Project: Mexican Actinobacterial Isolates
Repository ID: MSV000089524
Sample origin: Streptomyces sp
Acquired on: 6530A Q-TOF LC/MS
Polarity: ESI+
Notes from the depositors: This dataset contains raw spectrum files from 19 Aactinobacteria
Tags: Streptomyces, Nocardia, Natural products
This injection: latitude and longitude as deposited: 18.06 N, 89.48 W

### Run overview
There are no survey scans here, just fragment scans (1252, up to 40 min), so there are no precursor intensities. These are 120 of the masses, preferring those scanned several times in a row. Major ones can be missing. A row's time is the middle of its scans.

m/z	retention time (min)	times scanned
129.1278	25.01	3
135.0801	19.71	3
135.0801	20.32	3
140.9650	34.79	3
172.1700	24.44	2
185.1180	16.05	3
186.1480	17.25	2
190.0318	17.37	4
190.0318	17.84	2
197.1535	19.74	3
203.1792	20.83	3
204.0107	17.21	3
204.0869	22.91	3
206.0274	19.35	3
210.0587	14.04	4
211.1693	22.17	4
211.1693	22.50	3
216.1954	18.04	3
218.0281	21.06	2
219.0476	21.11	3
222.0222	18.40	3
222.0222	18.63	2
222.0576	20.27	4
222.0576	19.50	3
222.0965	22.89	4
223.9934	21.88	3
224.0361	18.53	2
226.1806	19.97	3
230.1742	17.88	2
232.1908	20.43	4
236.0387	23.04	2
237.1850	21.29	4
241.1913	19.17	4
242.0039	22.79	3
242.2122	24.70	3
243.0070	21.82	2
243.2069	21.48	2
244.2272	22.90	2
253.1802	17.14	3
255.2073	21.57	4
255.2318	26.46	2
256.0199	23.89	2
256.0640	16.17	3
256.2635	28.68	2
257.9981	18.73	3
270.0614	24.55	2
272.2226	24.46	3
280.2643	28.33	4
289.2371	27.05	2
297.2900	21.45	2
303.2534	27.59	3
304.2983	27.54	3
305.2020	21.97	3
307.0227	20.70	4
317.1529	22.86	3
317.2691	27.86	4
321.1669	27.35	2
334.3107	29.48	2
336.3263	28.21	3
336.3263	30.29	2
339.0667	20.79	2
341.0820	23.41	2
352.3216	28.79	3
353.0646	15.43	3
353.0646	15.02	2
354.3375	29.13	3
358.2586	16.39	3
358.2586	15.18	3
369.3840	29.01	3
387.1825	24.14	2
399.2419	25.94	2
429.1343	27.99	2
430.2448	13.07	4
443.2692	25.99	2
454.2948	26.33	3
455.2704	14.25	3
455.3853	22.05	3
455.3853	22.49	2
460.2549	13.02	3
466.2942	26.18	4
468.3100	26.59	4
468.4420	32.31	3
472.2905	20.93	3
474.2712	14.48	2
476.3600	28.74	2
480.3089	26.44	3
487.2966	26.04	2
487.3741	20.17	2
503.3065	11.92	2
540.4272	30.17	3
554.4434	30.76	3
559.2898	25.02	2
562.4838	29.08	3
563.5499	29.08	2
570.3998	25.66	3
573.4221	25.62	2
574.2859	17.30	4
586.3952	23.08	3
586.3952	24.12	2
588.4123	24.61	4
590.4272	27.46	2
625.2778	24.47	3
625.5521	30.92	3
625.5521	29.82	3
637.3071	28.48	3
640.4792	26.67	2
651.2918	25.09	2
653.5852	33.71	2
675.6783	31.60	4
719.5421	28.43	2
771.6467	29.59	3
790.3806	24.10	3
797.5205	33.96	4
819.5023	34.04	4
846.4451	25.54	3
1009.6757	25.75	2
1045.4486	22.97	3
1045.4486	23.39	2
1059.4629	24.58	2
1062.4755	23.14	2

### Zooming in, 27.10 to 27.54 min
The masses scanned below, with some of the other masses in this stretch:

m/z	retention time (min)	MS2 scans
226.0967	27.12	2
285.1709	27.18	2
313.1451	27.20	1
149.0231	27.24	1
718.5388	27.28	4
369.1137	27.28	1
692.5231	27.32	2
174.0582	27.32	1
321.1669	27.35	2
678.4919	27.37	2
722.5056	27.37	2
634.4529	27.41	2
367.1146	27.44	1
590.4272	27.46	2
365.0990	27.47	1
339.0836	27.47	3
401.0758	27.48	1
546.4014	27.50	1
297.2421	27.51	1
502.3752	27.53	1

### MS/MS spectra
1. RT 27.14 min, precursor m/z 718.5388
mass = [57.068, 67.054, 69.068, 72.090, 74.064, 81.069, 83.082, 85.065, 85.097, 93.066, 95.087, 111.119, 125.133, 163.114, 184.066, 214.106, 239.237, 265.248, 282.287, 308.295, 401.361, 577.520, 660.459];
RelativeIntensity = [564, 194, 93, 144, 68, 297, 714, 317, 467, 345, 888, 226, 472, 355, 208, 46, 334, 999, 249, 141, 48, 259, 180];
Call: Ion formula C39H77NO8P+; adduct and structure open.

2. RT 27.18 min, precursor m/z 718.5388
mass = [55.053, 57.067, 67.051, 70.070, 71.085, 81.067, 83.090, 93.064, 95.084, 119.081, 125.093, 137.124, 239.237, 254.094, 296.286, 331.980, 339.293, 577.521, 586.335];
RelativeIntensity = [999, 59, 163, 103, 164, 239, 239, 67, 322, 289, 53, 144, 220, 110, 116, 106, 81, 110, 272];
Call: Probably PE 34:1, C39H76NO8P, as [M+H]+.
Peaks: 577.521 C37H69O4+; 239.237 C16H31O+; 95.084 C7H11+; 71.085 C5H11+; 55.053 C4H7+

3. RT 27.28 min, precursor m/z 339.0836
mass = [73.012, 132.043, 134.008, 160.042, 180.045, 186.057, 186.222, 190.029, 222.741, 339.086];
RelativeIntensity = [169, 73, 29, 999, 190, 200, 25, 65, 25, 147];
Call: Likely Pyochelin Methyl Ester, COC(=O)C1CSC(C2CSC(c3ccccc3O)=N2)N1C or a close isomer (C15H18N2O3S2, [M+H]+).
Peaks: 339.086 precursor; 186.057 C8H12NO2S+; 160.042 C6H10NO2S+; 132.043 C8H6NO+; 73.012 C3H5S+
Structure candidates for C15H18N2O3S2 [M+H]+, most likely first: Pyochelin Methyl Ester, COC(=O)C1CSC(C2CSC(c3ccccc3O)=N2)N1C 0.15; Thiazostatin B, CN1C(C2CSC(c3ccccc3O)=N2)SCC1(C)C(=O)O 0.15; none of these 0.70

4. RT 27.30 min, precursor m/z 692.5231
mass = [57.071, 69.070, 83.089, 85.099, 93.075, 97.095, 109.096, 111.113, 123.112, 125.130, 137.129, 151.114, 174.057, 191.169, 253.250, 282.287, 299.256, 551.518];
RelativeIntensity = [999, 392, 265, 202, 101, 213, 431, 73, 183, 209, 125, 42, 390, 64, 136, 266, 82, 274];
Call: C37H75NO8P+; most likely C37H74NO8P as [M+H]+. No structure assigned. Some main peaks are unassigned, so the spectrum may be mixed.

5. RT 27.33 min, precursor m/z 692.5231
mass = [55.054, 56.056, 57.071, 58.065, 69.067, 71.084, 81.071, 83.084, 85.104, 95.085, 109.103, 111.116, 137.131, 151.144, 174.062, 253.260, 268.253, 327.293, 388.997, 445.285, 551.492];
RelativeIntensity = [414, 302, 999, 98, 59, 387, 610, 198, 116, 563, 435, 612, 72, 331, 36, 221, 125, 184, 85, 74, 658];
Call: C37H75NO8P+; most likely C37H74NO8P as [M+H]+. No structure assigned. A better scan would help confirm this.
Peaks: 137.131 C10H17+; 111.116 C8H15+; 109.103 C8H13+; 95.085 C7H11+; 83.084 C6H11+; 81.071 C6H9+; 71.084 C5H11+; 58.065 C3H8N+; 57.071 C4H9+; 55.054 C4H7+

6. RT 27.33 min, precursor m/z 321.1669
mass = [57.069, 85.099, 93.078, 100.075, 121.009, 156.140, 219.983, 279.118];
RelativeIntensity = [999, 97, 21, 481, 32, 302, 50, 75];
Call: Fragments with one fitting formula: 156.140 C9H18NO+, 57.069 C4H9+.

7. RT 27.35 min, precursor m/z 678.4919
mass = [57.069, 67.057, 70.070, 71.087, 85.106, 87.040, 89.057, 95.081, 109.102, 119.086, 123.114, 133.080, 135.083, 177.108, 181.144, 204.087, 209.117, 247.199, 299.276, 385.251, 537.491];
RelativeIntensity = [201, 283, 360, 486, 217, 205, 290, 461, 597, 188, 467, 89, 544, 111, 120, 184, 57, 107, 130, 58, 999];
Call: Fragments with one fitting formula: 109.102 C8H13+, 71.087 C5H11+, 57.069 C4H9+.

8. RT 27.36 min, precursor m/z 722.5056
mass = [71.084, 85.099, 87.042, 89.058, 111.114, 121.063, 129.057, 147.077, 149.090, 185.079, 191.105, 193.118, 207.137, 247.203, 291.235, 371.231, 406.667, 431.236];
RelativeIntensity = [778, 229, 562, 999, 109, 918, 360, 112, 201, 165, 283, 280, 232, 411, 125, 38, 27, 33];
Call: Ion formula C37H72NO12+; adduct and structure open.
Peaks: 247.203 C17H27O+; 207.137 C13H19O2+; 191.105 C12H15O2+; 185.079 C9H13O4+; 121.063 C8H9O+; 89.058 C4H9O2+; 85.099 C6H13+; 71.084 C5H11+

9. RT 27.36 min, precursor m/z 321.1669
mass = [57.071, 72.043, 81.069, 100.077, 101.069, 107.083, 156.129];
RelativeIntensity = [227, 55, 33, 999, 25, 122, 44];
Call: Ranked ion formulas (unconfirmed): C13H25N2O7+, score 0.22. Fragments with one fitting formula: 72.043 C3H6NO+, 57.071 C4H9+.

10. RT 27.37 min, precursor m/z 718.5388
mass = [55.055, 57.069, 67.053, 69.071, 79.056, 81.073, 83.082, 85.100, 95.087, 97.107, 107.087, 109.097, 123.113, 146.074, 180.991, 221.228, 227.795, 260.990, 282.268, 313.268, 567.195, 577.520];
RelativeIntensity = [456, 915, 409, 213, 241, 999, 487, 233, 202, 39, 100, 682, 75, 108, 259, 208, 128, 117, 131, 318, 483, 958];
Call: [M+H]+ of PE 34:1, C39H76NO8P (rule-based lipid annotation).
Peaks: 577.520 C37H69O4+; 221.228 C16H29+; 95.087 C7H11+; 85.100 C6H13+; 79.056 C6H7+; 69.071 C5H9+; 67.053 C5H7+; 57.069 C4H9+; 55.055 C4H7+

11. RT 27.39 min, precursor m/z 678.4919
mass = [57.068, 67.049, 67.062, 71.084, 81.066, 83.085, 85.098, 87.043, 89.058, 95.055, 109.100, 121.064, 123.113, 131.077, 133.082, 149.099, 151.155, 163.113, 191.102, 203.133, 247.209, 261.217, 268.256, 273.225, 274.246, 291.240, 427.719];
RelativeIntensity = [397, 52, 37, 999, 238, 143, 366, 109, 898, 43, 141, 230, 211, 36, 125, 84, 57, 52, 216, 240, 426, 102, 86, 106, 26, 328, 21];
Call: Fragments with one fitting formula: 89.058 C4H9O2+, 87.043 C4H7O2+, 83.085 C6H11+, 71.084 C5H11+, 57.068 C4H9+.

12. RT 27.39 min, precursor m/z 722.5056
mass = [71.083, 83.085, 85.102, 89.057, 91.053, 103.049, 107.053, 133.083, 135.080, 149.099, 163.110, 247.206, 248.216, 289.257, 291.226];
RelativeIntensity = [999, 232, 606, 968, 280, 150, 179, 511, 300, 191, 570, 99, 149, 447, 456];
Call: Ion formula C37H72NO12+; adduct and structure open. Some main peaks are unassigned, so the spectrum may be mixed.

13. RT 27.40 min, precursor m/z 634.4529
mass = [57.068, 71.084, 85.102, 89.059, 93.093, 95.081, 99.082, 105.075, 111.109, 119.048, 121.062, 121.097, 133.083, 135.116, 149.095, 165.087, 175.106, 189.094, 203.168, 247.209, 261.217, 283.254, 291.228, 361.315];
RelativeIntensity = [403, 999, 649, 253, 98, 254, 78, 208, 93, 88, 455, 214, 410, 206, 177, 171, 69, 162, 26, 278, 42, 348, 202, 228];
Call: Ion formula C33H64NO10+; adduct and structure open.

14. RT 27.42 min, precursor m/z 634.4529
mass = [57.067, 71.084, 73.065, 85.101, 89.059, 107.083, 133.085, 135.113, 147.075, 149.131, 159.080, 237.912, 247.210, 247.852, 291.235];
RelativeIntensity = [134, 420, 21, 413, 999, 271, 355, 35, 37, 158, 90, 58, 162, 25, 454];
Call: [M+NH4]+ of C33H60O10: Nonoxynol-9, CCCCCCCCCc1ccc(OCCOCCOCCOCCOCCOCCOCCOCCOCCO)cc1, or an isomer much like it.
Peaks: 159.080 C11H11O+; 149.131 C11H17+; 133.085 C6H13O3+; 89.059 C4H9O2+; 85.101 C6H13+; 71.084 C5H11+
Structure candidates for C33H60O10 [M+NH4]+, most likely first: Nonoxynol-9, CCCCCCCCCc1ccc(OCCOCCOCCOCCOCCOCCOCCOCCOCCO)cc1 0.33; CCCCCCC(C)(C)c1ccc(OCCOCCOCCOCCOCCOCCOCCOCCOCCO)cc1 0.08; CCC(C)CC(C)(CC)c1ccc(OCCOCCOCCOCCOCCOCCOCCOCCOCCO)cc1 0.06; CCC(C)CCC(CC)c1ccc(OCCOCCOCCOCCOCCOCCOCCOCCOCCO)cc1 0.06; none of these 0.47

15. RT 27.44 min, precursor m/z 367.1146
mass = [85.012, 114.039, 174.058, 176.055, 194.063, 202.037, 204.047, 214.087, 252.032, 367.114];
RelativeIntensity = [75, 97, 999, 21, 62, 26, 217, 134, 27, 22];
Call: Ranked ion formulas (unconfirmed): C13H23N2O8S+, score 0.17.

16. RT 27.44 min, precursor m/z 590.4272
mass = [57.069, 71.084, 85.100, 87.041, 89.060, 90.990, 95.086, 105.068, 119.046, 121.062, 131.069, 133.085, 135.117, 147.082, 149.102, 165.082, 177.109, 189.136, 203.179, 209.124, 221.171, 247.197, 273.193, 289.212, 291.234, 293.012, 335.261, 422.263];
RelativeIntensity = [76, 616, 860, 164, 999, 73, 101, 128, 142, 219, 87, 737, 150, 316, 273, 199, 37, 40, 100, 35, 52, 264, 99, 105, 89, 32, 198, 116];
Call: [M+NH4]+ of C31H56O9; best candidate, uncertain: CCCCCCCCCc1ccc(OCCOCCOCCOCCOCCOCCOCCOCCO)cc1.
Peaks: 291.234 C19H31O2+; 203.179 C15H23+; 147.082 C10H11O+; 135.117 C10H15+; 131.069 C6H11O3+; 105.068 C8H9+; 95.086 C7H11+; 85.100 C6H13+; 71.084 C5H11+; 57.069 C4H9+
Structure candidates for C31H56O9 [M+NH4]+, most likely first: CCCCCCCCCc1ccc(OCCOCCOCCOCCOCCOCCOCCOCCO)cc1 0.69; CCCCCCC(C)(C)c1ccc(OCCOCCOCCOCCOCCOCCOCCOCCO)cc1 0.03; none of these 0.28

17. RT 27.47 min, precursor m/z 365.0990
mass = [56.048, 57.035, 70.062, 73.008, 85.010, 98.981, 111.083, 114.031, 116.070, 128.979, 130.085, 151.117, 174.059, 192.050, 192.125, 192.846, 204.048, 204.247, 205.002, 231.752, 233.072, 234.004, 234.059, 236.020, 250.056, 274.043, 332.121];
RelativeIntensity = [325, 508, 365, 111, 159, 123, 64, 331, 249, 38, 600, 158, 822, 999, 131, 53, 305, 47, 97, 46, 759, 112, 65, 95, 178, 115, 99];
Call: Ranked ion formulas (unconfirmed): C17H21N2O3S2+, score 0.18. Fragments with one fitting formula: 116.070 C5H10NO2+, 56.048 C3H6N+.

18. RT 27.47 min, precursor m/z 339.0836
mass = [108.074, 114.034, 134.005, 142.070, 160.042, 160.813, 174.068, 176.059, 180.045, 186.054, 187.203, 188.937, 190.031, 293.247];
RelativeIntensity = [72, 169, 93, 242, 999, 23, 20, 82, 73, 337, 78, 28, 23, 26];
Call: Likely Pyochelin Methyl Ester, COC(=O)C1CSC(C2CSC(c3ccccc3O)=N2)N1C or a close isomer (C15H18N2O3S2, [M+H]+). A better scan would help confirm this.
Peaks: 186.054 C11H8NO2+; 160.042 C6H10NO2S+; 142.070 C7H12NS+; 134.005 C7H4NS+
Structure candidates for C15H18N2O3S2 [M+H]+, most likely first: Pyochelin Methyl Ester, COC(=O)C1CSC(C2CSC(c3ccccc3O)=N2)N1C 0.24; Thiazostatin B, CN1C(C2CSC(c3ccccc3O)=N2)SCC1(C)C(=O)O 0.16; none of these 0.60

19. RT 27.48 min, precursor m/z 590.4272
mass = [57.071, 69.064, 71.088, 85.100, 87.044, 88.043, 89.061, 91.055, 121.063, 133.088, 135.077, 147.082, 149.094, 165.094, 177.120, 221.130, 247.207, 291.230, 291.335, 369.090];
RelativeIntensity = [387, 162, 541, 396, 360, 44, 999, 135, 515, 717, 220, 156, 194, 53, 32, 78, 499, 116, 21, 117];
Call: Ion formula C31H60NO9+; adduct and structure open.
Peaks: 291.230 C19H31O2+; 247.207 C17H27O+; 221.130 C17H17+; 149.094 C10H13O+; 121.063 C8H9O+; 91.055 C7H7+; 87.044 C4H7O2+; 85.100 C6H13+; 57.071 C4H9+

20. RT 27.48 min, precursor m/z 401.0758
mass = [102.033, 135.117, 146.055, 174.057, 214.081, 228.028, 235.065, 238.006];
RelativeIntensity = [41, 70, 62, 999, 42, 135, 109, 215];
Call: Ranked ion formulas (unconfirmed): C14H17N4O8S+, score 0.24; C18H17N4O3S2+, score 0.10.

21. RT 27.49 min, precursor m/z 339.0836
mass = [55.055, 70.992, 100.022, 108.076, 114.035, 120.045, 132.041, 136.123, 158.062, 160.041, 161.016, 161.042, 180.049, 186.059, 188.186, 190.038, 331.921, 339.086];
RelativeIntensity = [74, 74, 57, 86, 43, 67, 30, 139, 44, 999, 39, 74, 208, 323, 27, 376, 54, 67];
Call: [M+H]+ of C15H18N2O3S2. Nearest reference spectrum Pyochelin Methyl Ester, N1=C(c2ccccc2O)SCC1C1SCC(C(=O)OC)N1C; the fit is partial, so an isomer is as likely.
Peaks: 339.086 precursor; 186.059 C8H12NO2S+; 160.041 C6H10NO2S+; 158.062 C7H12NOS+; 120.045 C7H6NO+; 100.022 C4H6NS+

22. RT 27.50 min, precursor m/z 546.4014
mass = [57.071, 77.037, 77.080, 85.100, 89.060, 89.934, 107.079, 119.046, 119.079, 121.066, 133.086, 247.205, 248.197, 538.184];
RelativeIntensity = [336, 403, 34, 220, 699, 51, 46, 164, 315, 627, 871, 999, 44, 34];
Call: [M+NH4]+ of C29H52O8; best candidate, uncertain: CCCCCCCCCc1ccc(OCCOCCOCCOCCOCCOCCOCCO)cc1.
Peaks: 247.205 C17H27O+; 121.066 C8H9O+; 85.100 C6H13+; 77.037 C6H5+; 57.071 C4H9+
Structure candidates for C29H52O8 [M+NH4]+, most likely first: CCCCCCCCCc1ccc(OCCOCCOCCOCCOCCOCCOCCO)cc1 0.67; CCCCCCCCCc1ccccc1OCCOCCOCCOCCOCCOCCOCCO 0.04; none of these 0.29

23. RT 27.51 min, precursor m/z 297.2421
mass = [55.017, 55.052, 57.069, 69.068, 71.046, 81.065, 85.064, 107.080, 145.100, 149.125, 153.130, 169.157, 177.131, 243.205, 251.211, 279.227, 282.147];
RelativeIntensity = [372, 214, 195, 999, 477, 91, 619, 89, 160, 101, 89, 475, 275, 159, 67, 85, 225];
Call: Ion formula probably C18H33O3+.
Peaks: 169.157 C11H21O+; 145.100 C11H13+; 85.064 C5H9O+; 69.068 C5H9+; 57.069 C4H9+; 55.017 C3H3O+

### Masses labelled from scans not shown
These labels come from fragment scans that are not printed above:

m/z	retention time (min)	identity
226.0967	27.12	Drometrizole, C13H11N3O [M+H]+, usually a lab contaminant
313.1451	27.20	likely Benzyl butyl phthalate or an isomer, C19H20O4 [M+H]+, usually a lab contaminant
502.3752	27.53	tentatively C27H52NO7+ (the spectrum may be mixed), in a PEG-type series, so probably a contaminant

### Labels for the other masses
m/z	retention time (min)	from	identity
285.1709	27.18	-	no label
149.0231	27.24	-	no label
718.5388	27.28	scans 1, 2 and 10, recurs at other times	likely PE 34:1, C39H76NO8P [M+H]+ (perhaps background, or a peak's tail)
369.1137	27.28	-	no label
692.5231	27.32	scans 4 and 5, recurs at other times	probably C37H74NO8P [M+H]+ (the spectrum may be mixed) (perhaps background, or a peak's tail)
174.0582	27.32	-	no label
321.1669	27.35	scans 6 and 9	no label
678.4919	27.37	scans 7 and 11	no label
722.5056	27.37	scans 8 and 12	C37H72NO12+
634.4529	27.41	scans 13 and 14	Nonoxynol-9 or an isomer, C33H60O10 [M+NH4]+, usually a lab contaminant
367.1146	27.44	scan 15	no label
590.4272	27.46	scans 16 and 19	tentatively CCCCCCCCCc1ccc(OCCOCCOCCOCCOCCOCCOCCOCCO)cc1, C31H56O9 [M+NH4]+, usually a lab contaminant
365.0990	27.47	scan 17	no label
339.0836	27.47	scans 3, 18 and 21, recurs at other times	likely Pyochelin Methyl Ester or an isomer, C15H18N2O3S2 [M+H]+ (perhaps background, or a peak's tail)
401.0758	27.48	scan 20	no label
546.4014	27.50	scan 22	tentatively CCCCCCCCCc1ccc(OCCOCCOCCOCCOCCOCCOCCO)cc1, C29H52O8 [M+NH4]+, usually a lab contaminant
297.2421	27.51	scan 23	tentatively C18H33O3+